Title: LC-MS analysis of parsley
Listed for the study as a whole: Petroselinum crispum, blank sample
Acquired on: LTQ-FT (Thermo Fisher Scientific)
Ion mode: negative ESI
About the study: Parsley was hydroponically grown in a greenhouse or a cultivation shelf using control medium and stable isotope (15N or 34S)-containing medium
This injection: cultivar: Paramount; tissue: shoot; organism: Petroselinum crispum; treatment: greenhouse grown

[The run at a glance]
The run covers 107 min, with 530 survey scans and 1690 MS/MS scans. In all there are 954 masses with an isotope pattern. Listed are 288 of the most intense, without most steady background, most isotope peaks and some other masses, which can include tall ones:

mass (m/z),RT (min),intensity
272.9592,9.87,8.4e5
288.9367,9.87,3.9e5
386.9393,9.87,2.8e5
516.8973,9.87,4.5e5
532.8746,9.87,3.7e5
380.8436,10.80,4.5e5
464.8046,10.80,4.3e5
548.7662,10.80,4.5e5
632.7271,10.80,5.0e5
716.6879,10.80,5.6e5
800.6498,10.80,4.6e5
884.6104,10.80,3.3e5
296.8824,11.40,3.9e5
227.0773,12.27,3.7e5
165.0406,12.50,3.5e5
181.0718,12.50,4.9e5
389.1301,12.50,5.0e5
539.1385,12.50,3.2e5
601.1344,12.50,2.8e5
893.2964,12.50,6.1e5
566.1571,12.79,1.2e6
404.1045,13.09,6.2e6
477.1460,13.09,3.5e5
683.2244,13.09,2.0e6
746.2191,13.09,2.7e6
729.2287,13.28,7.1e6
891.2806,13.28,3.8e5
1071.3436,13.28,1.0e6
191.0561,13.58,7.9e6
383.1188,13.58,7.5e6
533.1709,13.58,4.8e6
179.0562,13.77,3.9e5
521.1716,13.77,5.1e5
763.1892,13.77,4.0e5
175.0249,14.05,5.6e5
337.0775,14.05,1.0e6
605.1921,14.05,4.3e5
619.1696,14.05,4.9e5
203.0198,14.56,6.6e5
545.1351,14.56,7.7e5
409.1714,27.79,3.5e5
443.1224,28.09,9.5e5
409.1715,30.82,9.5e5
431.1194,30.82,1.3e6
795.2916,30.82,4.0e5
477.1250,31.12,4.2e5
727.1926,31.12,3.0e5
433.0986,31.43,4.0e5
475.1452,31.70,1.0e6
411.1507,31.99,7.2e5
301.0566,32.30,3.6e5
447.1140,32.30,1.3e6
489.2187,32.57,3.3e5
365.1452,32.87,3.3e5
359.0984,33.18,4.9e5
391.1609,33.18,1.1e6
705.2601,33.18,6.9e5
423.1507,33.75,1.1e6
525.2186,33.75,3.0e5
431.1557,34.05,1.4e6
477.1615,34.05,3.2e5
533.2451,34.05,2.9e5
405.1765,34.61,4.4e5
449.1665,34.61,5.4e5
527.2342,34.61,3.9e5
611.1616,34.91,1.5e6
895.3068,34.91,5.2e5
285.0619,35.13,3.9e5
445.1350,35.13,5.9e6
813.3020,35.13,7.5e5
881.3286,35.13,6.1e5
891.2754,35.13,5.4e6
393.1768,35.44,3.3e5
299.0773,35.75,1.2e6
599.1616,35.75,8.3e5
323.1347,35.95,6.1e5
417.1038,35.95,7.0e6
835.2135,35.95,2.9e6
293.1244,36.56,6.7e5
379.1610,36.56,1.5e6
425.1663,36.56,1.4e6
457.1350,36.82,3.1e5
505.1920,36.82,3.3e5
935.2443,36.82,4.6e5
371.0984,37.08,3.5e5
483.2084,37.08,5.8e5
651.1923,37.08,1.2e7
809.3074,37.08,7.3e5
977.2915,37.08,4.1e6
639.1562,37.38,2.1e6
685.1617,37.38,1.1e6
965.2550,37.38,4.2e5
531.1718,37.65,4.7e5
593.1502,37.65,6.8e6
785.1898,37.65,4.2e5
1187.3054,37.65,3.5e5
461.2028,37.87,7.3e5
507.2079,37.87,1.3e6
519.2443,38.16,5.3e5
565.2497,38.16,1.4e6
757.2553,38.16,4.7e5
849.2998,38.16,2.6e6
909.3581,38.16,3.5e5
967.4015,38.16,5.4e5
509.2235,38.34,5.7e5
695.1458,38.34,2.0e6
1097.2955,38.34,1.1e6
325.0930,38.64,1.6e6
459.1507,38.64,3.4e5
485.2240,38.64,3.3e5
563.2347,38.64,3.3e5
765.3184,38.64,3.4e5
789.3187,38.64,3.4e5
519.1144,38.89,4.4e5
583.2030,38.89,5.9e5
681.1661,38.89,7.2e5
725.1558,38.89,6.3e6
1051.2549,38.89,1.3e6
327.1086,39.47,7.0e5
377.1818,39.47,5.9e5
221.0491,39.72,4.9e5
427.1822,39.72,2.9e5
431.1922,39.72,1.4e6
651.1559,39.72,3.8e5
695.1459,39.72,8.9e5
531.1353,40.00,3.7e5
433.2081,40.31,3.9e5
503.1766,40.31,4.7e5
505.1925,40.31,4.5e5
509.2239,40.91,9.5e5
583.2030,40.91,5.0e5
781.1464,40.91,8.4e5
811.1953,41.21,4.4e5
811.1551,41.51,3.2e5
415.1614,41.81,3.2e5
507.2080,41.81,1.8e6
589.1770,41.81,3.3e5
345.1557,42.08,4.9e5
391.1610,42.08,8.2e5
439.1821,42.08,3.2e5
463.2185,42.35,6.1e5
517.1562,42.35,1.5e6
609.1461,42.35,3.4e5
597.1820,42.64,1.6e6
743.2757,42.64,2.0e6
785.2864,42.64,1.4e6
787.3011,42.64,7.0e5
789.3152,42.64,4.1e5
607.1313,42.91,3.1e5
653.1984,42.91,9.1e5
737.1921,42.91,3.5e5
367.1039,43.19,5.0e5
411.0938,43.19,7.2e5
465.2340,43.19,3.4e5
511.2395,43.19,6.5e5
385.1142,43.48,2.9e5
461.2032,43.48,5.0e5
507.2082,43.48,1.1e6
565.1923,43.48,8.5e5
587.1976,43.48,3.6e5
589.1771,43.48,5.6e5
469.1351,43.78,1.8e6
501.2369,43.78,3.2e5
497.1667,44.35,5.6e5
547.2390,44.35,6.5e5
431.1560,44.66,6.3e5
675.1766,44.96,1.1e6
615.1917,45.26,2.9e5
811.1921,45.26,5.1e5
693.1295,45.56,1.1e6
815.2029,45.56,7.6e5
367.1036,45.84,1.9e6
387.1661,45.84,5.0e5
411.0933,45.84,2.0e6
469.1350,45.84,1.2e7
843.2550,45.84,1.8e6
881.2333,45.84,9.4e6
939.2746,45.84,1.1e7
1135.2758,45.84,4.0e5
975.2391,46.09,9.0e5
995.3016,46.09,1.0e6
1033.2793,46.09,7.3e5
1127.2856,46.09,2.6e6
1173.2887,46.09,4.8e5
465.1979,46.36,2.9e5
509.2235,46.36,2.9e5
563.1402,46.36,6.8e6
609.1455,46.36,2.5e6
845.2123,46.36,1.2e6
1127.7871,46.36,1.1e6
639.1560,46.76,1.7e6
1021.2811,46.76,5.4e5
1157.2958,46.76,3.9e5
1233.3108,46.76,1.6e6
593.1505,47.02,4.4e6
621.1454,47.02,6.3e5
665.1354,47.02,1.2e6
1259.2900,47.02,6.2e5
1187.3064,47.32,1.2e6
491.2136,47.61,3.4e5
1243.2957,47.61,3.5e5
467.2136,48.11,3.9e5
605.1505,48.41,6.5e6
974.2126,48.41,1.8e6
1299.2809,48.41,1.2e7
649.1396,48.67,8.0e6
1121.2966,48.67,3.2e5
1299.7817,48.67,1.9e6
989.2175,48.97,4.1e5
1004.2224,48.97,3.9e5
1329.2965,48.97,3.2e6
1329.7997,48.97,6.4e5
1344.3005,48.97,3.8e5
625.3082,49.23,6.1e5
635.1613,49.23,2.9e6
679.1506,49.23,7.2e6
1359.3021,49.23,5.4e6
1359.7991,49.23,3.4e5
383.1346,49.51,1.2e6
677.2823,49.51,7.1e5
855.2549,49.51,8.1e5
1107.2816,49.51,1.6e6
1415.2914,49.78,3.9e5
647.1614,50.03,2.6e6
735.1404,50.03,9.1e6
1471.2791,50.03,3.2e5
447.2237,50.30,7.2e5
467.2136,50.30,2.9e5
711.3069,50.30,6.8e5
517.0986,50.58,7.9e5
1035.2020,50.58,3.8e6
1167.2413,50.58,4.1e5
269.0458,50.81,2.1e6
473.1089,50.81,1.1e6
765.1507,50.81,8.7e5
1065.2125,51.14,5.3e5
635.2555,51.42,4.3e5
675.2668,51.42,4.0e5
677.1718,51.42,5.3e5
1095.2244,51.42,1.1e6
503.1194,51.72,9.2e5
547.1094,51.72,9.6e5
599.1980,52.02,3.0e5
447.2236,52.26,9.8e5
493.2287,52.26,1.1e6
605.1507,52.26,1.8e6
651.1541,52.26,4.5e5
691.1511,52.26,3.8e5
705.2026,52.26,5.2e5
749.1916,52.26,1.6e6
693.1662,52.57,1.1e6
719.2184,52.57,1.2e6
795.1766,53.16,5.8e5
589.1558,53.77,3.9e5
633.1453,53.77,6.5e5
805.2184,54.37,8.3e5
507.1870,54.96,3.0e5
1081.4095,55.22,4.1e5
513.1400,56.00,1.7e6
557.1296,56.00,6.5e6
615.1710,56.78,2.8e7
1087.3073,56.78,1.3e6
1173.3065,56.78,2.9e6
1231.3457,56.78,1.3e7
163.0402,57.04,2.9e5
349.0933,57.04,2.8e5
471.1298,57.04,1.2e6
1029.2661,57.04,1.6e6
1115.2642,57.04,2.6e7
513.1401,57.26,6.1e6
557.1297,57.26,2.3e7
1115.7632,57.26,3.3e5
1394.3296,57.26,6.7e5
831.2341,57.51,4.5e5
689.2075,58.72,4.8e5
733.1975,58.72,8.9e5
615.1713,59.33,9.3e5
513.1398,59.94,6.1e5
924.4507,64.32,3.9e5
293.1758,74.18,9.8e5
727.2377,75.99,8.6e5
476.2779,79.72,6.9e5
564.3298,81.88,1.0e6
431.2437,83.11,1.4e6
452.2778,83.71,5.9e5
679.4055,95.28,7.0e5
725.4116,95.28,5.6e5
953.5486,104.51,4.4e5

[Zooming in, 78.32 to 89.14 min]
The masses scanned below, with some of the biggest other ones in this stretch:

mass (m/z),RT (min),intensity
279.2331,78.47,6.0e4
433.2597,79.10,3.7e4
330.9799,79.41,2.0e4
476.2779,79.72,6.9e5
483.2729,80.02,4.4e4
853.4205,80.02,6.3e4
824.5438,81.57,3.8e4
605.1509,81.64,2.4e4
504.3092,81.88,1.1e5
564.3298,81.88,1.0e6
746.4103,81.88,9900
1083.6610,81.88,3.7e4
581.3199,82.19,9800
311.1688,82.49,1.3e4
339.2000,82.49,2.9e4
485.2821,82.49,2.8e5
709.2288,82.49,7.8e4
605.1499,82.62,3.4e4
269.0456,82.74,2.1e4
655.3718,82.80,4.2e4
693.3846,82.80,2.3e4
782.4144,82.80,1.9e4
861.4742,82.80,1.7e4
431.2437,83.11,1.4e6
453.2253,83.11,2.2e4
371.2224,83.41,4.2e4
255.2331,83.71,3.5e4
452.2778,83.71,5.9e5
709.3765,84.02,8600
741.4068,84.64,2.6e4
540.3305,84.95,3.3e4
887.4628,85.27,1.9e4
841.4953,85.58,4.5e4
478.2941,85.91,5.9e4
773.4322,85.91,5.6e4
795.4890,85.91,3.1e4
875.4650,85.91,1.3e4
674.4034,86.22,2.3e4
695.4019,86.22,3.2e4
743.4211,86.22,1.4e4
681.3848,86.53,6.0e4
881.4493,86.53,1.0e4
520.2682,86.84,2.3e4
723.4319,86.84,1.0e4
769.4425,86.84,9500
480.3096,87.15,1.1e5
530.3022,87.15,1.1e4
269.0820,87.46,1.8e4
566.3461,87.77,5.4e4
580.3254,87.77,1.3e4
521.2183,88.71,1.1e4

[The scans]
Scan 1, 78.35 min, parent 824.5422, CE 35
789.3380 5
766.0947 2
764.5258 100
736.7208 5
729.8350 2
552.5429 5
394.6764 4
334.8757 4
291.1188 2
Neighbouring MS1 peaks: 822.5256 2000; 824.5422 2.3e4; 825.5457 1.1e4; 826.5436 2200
Tentatively the lipid PE O-38:6;O (C43H76NO8P, [M+CH3COO]-).
Annotated peaks:
m/z 764.5258 C43H75NO8P- (loss of C2H4O2)

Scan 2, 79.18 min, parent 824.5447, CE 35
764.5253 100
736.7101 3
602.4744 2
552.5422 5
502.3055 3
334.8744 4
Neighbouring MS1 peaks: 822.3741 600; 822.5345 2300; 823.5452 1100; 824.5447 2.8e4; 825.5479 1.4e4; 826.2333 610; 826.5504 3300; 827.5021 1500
Tentatively the lipid PE O-38:6;O (C43H76NO8P, [M+CH3COO]-).
Annotated peaks:
m/z 764.5253 C43H75NO8P- (loss of C2H4O2)

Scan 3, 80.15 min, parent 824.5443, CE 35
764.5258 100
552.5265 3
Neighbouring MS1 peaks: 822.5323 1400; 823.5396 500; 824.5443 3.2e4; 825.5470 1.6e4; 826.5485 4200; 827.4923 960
Tentatively the lipid PE O-38:6;O (C43H76NO8P, [M+CH3COO]-).
Annotated peaks:
m/z 764.5258 C43H75NO8P- (loss of C2H4O2)

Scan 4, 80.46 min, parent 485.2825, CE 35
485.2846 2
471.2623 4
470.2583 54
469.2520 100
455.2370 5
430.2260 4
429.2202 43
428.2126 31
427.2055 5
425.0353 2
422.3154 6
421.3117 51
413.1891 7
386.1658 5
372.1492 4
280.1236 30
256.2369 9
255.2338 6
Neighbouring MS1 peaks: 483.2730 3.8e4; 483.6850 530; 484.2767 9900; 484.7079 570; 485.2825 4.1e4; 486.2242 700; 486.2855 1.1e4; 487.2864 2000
Tentative composition C29H42O4P-.
Candidates for C29H43O4P [M-H]-, with the chance of each:
CC(C)(C)c1cc2c(c(C(C)(C)C)c1)OP(=O)(O)Oc1c(cc(C(C)(C)C)cc1C(C)(C)C)C2: 0.17
CC(C)(C)c1cc(C(c2cc(C(C)(C)C)c(O)c(C(C)(C)C)c2)=[P+]([O-])O)cc(C(C)(C)C)c1O (in silico): 0.04
CC(C)(C)c1cc(C(C)(C)C)c2cc1Cc1cc(c(C(C)(C)C)cc1C(C)(C)C)OP(=O)(O)O2: 0.04
CC(C)(C)c1c2ccc(c1C(C)(C)C)OP(=O)(O)Oc1ccc(c(C(C)(C)C)c1C(C)(C)C)C2: 0.03
other: 0.72
Annotated peaks:
m/z 280.1236 C15H21O3P-•
m/z 413.1891 C24H30O4P- (loss of C5H12)
m/z 427.2055 C25H32O4P- (loss of C4H10)
m/z 428.2126 C25H33O4P-•
m/z 429.2202 C25H34O4P- (loss of C4H8)
m/z 455.2370 C27H36O4P- (loss of C2H6)
m/z 469.2520 C28H38O4P- (loss of CH4)
m/z 470.2583 C28H39O4P-•
m/z 485.2846 C29H42O4P- (precursor)

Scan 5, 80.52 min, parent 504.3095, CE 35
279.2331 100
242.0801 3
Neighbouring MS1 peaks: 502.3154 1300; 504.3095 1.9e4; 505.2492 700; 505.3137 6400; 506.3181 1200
Likely formula C25H48NO7P ([M-H]-, ion C25H47NO7P-). Class: Glycerophospholipids. This scan alone may not settle the call.
Candidates for C25H48NO7P [M-H]-, with the chance of each:
CCCCCC=CCC=CCCCCCCCC(=O)OCC(O)COP(=O)(O)OCCN(C)C (in silico): 0.12
CCCCCC=CCC=CCCCCCCCC(=O)OC(CO)COP(=O)(O)OCCN(C)C: 0.12
other: 0.76
Annotated peaks:
m/z 279.2331 C18H31O2-

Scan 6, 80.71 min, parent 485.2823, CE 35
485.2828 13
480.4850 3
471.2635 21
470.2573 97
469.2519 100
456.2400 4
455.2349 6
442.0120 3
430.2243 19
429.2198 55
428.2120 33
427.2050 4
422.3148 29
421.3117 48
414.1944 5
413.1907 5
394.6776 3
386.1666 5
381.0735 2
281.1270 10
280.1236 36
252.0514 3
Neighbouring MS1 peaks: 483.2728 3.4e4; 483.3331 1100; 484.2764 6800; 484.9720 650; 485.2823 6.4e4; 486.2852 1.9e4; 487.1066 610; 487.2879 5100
Tentative composition C29H42O4P-.
Candidates for C29H43O4P [M-H]-, with the chance of each:
CC(C)(C)c1cc2c(c(C(C)(C)C)c1)OP(=O)(O)Oc1c(cc(C(C)(C)C)cc1C(C)(C)C)C2: 0.17
CC(C)(C)c1cc(C(c2cc(C(C)(C)C)c(O)c(C(C)(C)C)c2)=[P+]([O-])O)cc(C(C)(C)C)c1O (in silico): 0.04
CC(C)(C)c1cc(C(C)(C)C)c2cc1Cc1cc(c(C(C)(C)C)cc1C(C)(C)C)OP(=O)(O)O2: 0.04
CC(C)(C)c1c2ccc(c1C(C)(C)C)OP(=O)(O)Oc1ccc(c(C(C)(C)C)c1C(C)(C)C)C2: 0.03
other: 0.72
Annotated peaks:
m/z 280.1236 C15H21O3P-•
m/z 427.2050 C25H32O4P- (loss of C4H10)
m/z 428.2120 C25H33O4P-•
m/z 429.2198 C25H34O4P- (loss of C4H8)
m/z 455.2349 C27H36O4P- (loss of C2H6)
m/z 469.2519 C28H38O4P- (loss of CH4)
m/z 470.2573 C28H39O4P-•
m/z 485.2828 C29H42O4P- (precursor)

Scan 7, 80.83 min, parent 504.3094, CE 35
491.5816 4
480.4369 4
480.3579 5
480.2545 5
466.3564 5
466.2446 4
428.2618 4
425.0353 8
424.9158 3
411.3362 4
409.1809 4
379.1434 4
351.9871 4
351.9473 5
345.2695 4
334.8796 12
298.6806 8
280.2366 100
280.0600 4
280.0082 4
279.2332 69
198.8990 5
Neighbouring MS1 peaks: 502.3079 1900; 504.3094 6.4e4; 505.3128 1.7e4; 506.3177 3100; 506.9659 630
Tentative composition C25H47NO7P-.

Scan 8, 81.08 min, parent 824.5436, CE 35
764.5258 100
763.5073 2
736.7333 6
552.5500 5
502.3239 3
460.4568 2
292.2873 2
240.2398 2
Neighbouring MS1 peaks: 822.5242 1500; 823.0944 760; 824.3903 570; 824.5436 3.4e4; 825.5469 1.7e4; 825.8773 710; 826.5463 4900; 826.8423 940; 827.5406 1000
Probably PE O-38:6;O, C43H76NO8P, as [M+CH3COO]-.
Annotated peaks:
m/z 552.5500 C39H70N-
m/z 764.5258 C43H75NO8P- (loss of C2H4O2)

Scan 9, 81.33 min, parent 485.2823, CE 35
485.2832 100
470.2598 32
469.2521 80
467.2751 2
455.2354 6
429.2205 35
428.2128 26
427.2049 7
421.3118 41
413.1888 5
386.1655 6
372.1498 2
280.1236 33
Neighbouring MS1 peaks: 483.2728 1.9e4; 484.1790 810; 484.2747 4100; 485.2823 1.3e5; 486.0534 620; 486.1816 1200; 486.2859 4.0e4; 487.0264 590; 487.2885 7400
Tentative composition C29H42O4P-.
Candidates for C29H43O4P [M-H]-, with the chance of each:
CC(C)(C)c1cc2c(c(C(C)(C)C)c1)OP(=O)(O)Oc1c(cc(C(C)(C)C)cc1C(C)(C)C)C2: 0.17
CC(C)(C)c1cc(C(c2cc(C(C)(C)C)c(O)c(C(C)(C)C)c2)=[P+]([O-])O)cc(C(C)(C)C)c1O (in silico): 0.04
CC(C)(C)c1cc(C(C)(C)C)c2cc1Cc1cc(c(C(C)(C)C)cc1C(C)(C)C)OP(=O)(O)O2: 0.04
CC(C)(C)c1c2ccc(c1C(C)(C)C)OP(=O)(O)Oc1ccc(c(C(C)(C)C)c1C(C)(C)C)C2: 0.03
other: 0.72
Annotated peaks:
m/z 280.1236 C15H21O3P-•
m/z 413.1888 C24H30O4P- (loss of C5H12)
m/z 427.2049 C25H32O4P- (loss of C4H10)
m/z 428.2128 C25H33O4P-•
m/z 429.2205 C25H34O4P- (loss of C4H8)
m/z 455.2354 C27H36O4P- (loss of C2H6)
m/z 469.2521 C28H38O4P- (loss of CH4)
m/z 470.2598 C28H39O4P-•
m/z 485.2832 C29H42O4P- (precursor)

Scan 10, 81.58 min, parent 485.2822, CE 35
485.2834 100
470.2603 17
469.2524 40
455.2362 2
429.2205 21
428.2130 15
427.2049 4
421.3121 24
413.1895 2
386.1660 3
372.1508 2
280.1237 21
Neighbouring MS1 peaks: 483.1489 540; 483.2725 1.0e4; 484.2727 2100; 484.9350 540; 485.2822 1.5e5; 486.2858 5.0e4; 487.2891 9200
Tentative composition C29H42O4P-.
Candidates for C29H43O4P [M-H]-, with the chance of each:
CC(C)(C)c1cc2c(c(C(C)(C)C)c1)OP(=O)(O)Oc1c(cc(C(C)(C)C)cc1C(C)(C)C)C2: 0.17
CC(C)(C)c1cc(C(c2cc(C(C)(C)C)c(O)c(C(C)(C)C)c2)=[P+]([O-])O)cc(C(C)(C)C)c1O (in silico): 0.04
CC(C)(C)c1cc(C(C)(C)C)c2cc1Cc1cc(c(C(C)(C)C)cc1C(C)(C)C)OP(=O)(O)O2: 0.04
CC(C)(C)c1c2ccc(c1C(C)(C)C)OP(=O)(O)Oc1ccc(c(C(C)(C)C)c1C(C)(C)C)C2: 0.03
other: 0.72
Annotated peaks:
m/z 280.1237 C15H21O3P-•
m/z 413.1895 C24H30O4P- (loss of C5H12)
m/z 427.2049 C25H32O4P- (loss of C4H10)
m/z 428.2130 C25H33O4P-•
m/z 429.2205 C25H34O4P- (loss of C4H8)
m/z 455.2362 C27H36O4P- (loss of C2H6)
m/z 469.2524 C28H38O4P- (loss of CH4)
m/z 470.2603 C28H39O4P-•
m/z 485.2834 C29H42O4P- (precursor)

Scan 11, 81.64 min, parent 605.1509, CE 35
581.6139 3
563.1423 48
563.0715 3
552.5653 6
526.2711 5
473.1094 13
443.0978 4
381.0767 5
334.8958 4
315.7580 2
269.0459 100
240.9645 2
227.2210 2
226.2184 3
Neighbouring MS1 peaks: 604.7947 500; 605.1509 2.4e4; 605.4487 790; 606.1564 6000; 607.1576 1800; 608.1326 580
Tentative composition C28H29O15-. This scan alone may not settle the call.
Annotated peaks:
m/z 269.0459 C15H9O5-
m/z 473.1094 C23H21O11- (loss of C5H8O4)
m/z 563.1423 C26H27O14- (loss of C2H2O)

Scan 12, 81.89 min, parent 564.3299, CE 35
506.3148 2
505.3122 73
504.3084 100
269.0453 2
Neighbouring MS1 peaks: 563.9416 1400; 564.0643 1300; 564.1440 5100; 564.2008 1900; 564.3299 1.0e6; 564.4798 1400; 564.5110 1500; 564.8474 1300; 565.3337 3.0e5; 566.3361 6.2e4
Likely formula C26H50NO7P ([M+HCOO]-, ion C27H51NO9P-).
Annotated peaks:
m/z 504.3084 C25H47NO7P- (loss of C2H4O2)

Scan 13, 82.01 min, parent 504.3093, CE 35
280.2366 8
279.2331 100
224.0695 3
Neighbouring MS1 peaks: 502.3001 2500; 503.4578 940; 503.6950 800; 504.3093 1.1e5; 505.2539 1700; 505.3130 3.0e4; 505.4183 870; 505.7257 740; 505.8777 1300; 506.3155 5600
Comes out with scan 12, which has this ion among its fragments, so it may be a piece broken off in the ion source. Without that clue: Likely formula C25H48NO7P ([M-H]-, ion C25H47NO7P-). Class: Glycerophospholipids.
Candidates for C25H48NO7P [M-H]-, with the chance of each:
CCCCCC=CCC=CCCCCCCCC(=O)OCC(O)COP(=O)(O)OCCN(C)C (in silico): 0.13
CCCCCC=CCC=CCCCCCCCC(=O)OC(CO)COP(=O)(O)OCCN(C)C: 0.13
other: 0.74
Annotated peaks:
m/z 279.2331 C18H31O2-

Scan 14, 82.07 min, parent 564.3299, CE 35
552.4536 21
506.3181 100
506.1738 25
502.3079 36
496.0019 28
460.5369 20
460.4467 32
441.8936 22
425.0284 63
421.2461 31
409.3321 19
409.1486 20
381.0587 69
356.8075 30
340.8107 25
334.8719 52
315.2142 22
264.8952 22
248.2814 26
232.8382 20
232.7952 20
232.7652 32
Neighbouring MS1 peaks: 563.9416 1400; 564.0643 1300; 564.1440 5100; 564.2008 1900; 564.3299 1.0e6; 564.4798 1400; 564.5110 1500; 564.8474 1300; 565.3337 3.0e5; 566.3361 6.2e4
The ion is C27H51NO9P-. Another ion of the same compound would help confirm this. Some main peaks are unassigned, so the spectrum may be mixed.

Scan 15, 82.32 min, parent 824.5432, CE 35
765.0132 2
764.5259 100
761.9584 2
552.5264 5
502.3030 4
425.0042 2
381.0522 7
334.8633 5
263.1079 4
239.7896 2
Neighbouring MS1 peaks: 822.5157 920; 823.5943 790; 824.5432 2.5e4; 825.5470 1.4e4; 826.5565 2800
Tentatively the lipid PE O-38:6;O (C43H76NO8P, [M+CH3COO]-).
Annotated peaks:
m/z 764.5259 C43H75NO8P- (loss of C2H4O2)

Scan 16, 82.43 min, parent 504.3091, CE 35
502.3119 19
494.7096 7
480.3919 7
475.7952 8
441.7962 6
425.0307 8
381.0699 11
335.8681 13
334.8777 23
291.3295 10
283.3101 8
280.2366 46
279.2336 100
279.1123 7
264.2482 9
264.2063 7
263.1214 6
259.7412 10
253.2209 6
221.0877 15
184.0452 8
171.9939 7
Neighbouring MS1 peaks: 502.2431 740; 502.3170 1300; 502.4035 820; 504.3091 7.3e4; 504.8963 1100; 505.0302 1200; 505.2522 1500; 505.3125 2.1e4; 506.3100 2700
This mass peaks at the same time as that of scan 12, whose fragments include this mass, so it may be a piece broken off in the ion source. Going by this scan only: Tentative composition C25H47NO7P-.

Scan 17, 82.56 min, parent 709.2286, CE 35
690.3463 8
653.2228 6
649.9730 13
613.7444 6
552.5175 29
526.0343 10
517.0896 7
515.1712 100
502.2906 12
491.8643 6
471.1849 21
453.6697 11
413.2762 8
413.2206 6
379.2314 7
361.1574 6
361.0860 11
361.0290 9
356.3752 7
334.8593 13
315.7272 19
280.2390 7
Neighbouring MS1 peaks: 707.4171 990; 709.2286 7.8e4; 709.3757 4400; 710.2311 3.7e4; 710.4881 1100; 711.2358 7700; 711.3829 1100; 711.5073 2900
Tentative composition C40H37O12-.

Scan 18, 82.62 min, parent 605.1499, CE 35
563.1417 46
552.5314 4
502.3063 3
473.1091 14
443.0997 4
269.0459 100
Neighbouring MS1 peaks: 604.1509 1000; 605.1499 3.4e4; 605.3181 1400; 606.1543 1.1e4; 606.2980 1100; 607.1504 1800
Likely formula C28H30O15 ([M-H]-, ion C28H29O15-).
Candidates for C28H30O15 [M-H]-, with the chance of each:
6''-Acetylapiin, CC(=O)OCC1OC(Oc2cc(O)c3c(=O)cc(-c4ccc(O)cc4)oc3c2)C(OC2OCC(O)(CO)C2O)C(O)C1O: 0.15
other: 0.85
Annotated peaks:
m/z 269.0459 C15H9O5-
m/z 473.1091 C23H21O11- (loss of C5H8O4)
m/z 563.1417 C26H27O14- (loss of C2H2O)

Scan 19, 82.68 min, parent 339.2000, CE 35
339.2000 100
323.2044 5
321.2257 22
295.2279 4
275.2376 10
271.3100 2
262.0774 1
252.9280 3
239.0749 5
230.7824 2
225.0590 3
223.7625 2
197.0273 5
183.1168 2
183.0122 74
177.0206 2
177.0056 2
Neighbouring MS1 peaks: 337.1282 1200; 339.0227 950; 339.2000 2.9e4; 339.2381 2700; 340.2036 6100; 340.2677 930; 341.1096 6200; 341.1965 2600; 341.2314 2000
Likely formula C19H32O3S ([M-H]-, ion C19H31O3S-).
Annotated peaks:
m/z 183.0122 C8H7O3S- (loss of C11H24)
m/z 197.0273 C9H9O3S- (loss of C10H22)
m/z 225.0590 C11H13O3S- (loss of C8H18)
m/z 239.0749 C12H15O3S- (loss of C7H16)
m/z 275.2376 C19H31O- (loss of O2S)
m/z 295.2279 C18H31O3- (loss of CS)
m/z 339.2000 C19H31O3S- (precursor)

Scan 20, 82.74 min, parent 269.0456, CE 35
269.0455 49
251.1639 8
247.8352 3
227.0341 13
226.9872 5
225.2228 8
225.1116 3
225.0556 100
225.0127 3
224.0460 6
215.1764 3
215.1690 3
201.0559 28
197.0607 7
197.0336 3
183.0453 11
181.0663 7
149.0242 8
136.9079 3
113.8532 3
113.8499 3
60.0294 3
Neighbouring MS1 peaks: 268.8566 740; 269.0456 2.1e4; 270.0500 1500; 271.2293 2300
Likely formula C15H10O5 ([M-H]-, ion C15H9O5-).
Candidates for C15H10O5 [M-H]-, with the chance of each:
3-(2,4-dihydroxyphenyl)-7-hydroxychromen-2-one, O=c1oc2cc(O)ccc2cc1-c1ccc(O)cc1O (in silico): 0.05
Pelargonidin, [O-]c1cc2c(O)cc(O)cc2[o+]c1-c1ccc(O)cc1: 0.05
6,8-dihydroxy-3-(4-hydroxyphenyl)isochromen-1-one, O=c1oc(-c2ccc(O)cc2)cc2cc(O)cc(O)c12: 0.04
other: 0.86
Annotated peaks:
m/z 149.0242 C8H5O3- (loss of C7H4O2)
m/z 181.0663 C13H9O- (loss of C2O4)
m/z 183.0453 C12H7O2- (loss of C3H2O3)
m/z 197.0607 C13H9O2- (loss of C2O3)
m/z 225.0556 C14H9O3- (loss of CO2)
m/z 227.0341 C13H7O4- (loss of C2H2O)
m/z 269.0455 C15H9O5- (precursor)

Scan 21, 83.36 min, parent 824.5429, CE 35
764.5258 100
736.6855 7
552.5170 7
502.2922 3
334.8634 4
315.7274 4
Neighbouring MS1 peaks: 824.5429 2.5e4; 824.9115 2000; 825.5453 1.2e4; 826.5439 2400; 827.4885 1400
Likely formula C44H78NO8P ([M+HCOO]-, ion C45H79NO10P-). Class: Glycerophospholipids. This scan alone may not settle the call.
Annotated peaks:
m/z 552.5170 C38H66NO-
m/z 764.5258 C43H75NO8P- (loss of C2H4O2)

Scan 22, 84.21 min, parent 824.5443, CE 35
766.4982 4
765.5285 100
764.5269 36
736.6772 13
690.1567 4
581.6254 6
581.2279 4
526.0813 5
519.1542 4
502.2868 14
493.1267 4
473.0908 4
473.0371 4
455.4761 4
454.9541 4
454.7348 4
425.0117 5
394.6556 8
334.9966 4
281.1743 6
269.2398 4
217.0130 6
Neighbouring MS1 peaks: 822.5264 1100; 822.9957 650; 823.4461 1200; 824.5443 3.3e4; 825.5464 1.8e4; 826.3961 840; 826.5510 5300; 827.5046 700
Tentatively the lipid PE O-38:6;O (C43H76NO8P, [M+CH3COO]-).
Annotated peaks:
m/z 334.9966 C14H8O8P-
m/z 502.2868 C29H43O5P-•
m/z 764.5269 C43H75NO8P- (loss of C2H4O2)
m/z 765.5285 C43H76NO8P-•

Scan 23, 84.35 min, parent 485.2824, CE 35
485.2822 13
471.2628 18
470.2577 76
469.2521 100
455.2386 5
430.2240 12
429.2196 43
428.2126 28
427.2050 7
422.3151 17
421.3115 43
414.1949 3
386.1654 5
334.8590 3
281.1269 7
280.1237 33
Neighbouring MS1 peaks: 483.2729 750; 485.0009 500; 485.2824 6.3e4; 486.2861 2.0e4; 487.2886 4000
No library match. Formula candidates: C29H42O4P-, score 0.58. The first would be C29H43O4P as [M-H]-. If C29H42O4P-: peaks explained: 469.2521 C28H38O4P-, 429.2196 C25H34O4P-, 427.2050 C25H32O4P-. Neutral losses: C4H8 to 429.2196.

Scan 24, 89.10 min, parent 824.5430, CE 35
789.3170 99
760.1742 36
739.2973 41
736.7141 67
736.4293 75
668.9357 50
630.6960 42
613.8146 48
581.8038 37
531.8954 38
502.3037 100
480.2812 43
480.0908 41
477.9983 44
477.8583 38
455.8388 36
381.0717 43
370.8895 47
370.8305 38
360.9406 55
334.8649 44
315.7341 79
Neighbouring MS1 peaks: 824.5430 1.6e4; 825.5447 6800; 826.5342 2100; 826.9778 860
Tentative composition C45H79NO10P-. Some main peaks are unassigned, so the spectrum may be mixed.

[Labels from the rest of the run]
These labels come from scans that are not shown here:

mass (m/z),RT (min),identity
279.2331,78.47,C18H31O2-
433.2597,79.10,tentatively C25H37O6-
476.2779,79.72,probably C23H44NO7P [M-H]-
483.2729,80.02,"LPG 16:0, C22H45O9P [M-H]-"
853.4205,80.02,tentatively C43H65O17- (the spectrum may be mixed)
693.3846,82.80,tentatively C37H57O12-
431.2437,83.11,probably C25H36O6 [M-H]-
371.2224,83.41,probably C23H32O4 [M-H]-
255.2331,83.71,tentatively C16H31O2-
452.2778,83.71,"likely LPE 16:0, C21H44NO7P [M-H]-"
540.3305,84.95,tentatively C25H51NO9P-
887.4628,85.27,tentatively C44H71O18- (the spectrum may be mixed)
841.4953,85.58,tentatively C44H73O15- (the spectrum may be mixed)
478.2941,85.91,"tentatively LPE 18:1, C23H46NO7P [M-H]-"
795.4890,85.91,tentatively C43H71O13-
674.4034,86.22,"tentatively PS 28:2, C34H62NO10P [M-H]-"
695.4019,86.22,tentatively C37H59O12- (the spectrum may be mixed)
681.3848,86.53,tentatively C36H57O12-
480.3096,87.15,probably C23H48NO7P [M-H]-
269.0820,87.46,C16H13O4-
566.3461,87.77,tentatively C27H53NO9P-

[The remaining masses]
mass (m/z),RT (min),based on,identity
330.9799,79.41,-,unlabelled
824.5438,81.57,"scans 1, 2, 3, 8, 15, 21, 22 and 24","likely PE O-38:6;O, C43H76NO8P [M+CH3COO]-"
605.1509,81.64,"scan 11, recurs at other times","tentatively C28H29O15- (perhaps background, or a peak's tail)"
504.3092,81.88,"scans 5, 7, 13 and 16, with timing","C25H47NO7P-, probably an in-source fragment of the molecule that gives 564.3298 (C26H50NO7P)"
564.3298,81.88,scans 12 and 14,probably C26H50NO7P [M+HCOO]-
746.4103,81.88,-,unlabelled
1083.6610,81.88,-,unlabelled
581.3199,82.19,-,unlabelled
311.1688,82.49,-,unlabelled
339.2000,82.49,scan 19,probably C19H32O3S [M-H]-
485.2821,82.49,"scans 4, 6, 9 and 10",tentatively C29H42O4P-
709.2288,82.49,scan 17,tentatively C40H37O12-
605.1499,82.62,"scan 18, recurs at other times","probably C28H30O15 [M-H]- (perhaps background, or a peak's tail)"
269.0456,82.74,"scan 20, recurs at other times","probably C15H10O5 [M-H]- (perhaps background, or a peak's tail)"
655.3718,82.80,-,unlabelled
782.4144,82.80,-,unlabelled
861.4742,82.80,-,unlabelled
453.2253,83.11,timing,probably [M+Na-2H]- of the molecule that gives 431.2437 (C25H36O6)
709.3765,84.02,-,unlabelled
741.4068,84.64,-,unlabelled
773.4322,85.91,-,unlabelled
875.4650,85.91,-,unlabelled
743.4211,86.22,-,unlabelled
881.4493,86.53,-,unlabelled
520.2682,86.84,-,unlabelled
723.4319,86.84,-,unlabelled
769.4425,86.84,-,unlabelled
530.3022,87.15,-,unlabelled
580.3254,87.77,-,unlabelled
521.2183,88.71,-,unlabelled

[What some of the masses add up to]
- At 81.88 min, 2 masses probably come from one molecule, C26H50NO7P: 564.3298 [M+HCOO]- and 504.3092 fragment.
- At 83.11 min, 2 masses probably come from one molecule, C25H36O6: 431.2437 [M-H]- and 453.2253 [M+Na-2H]-.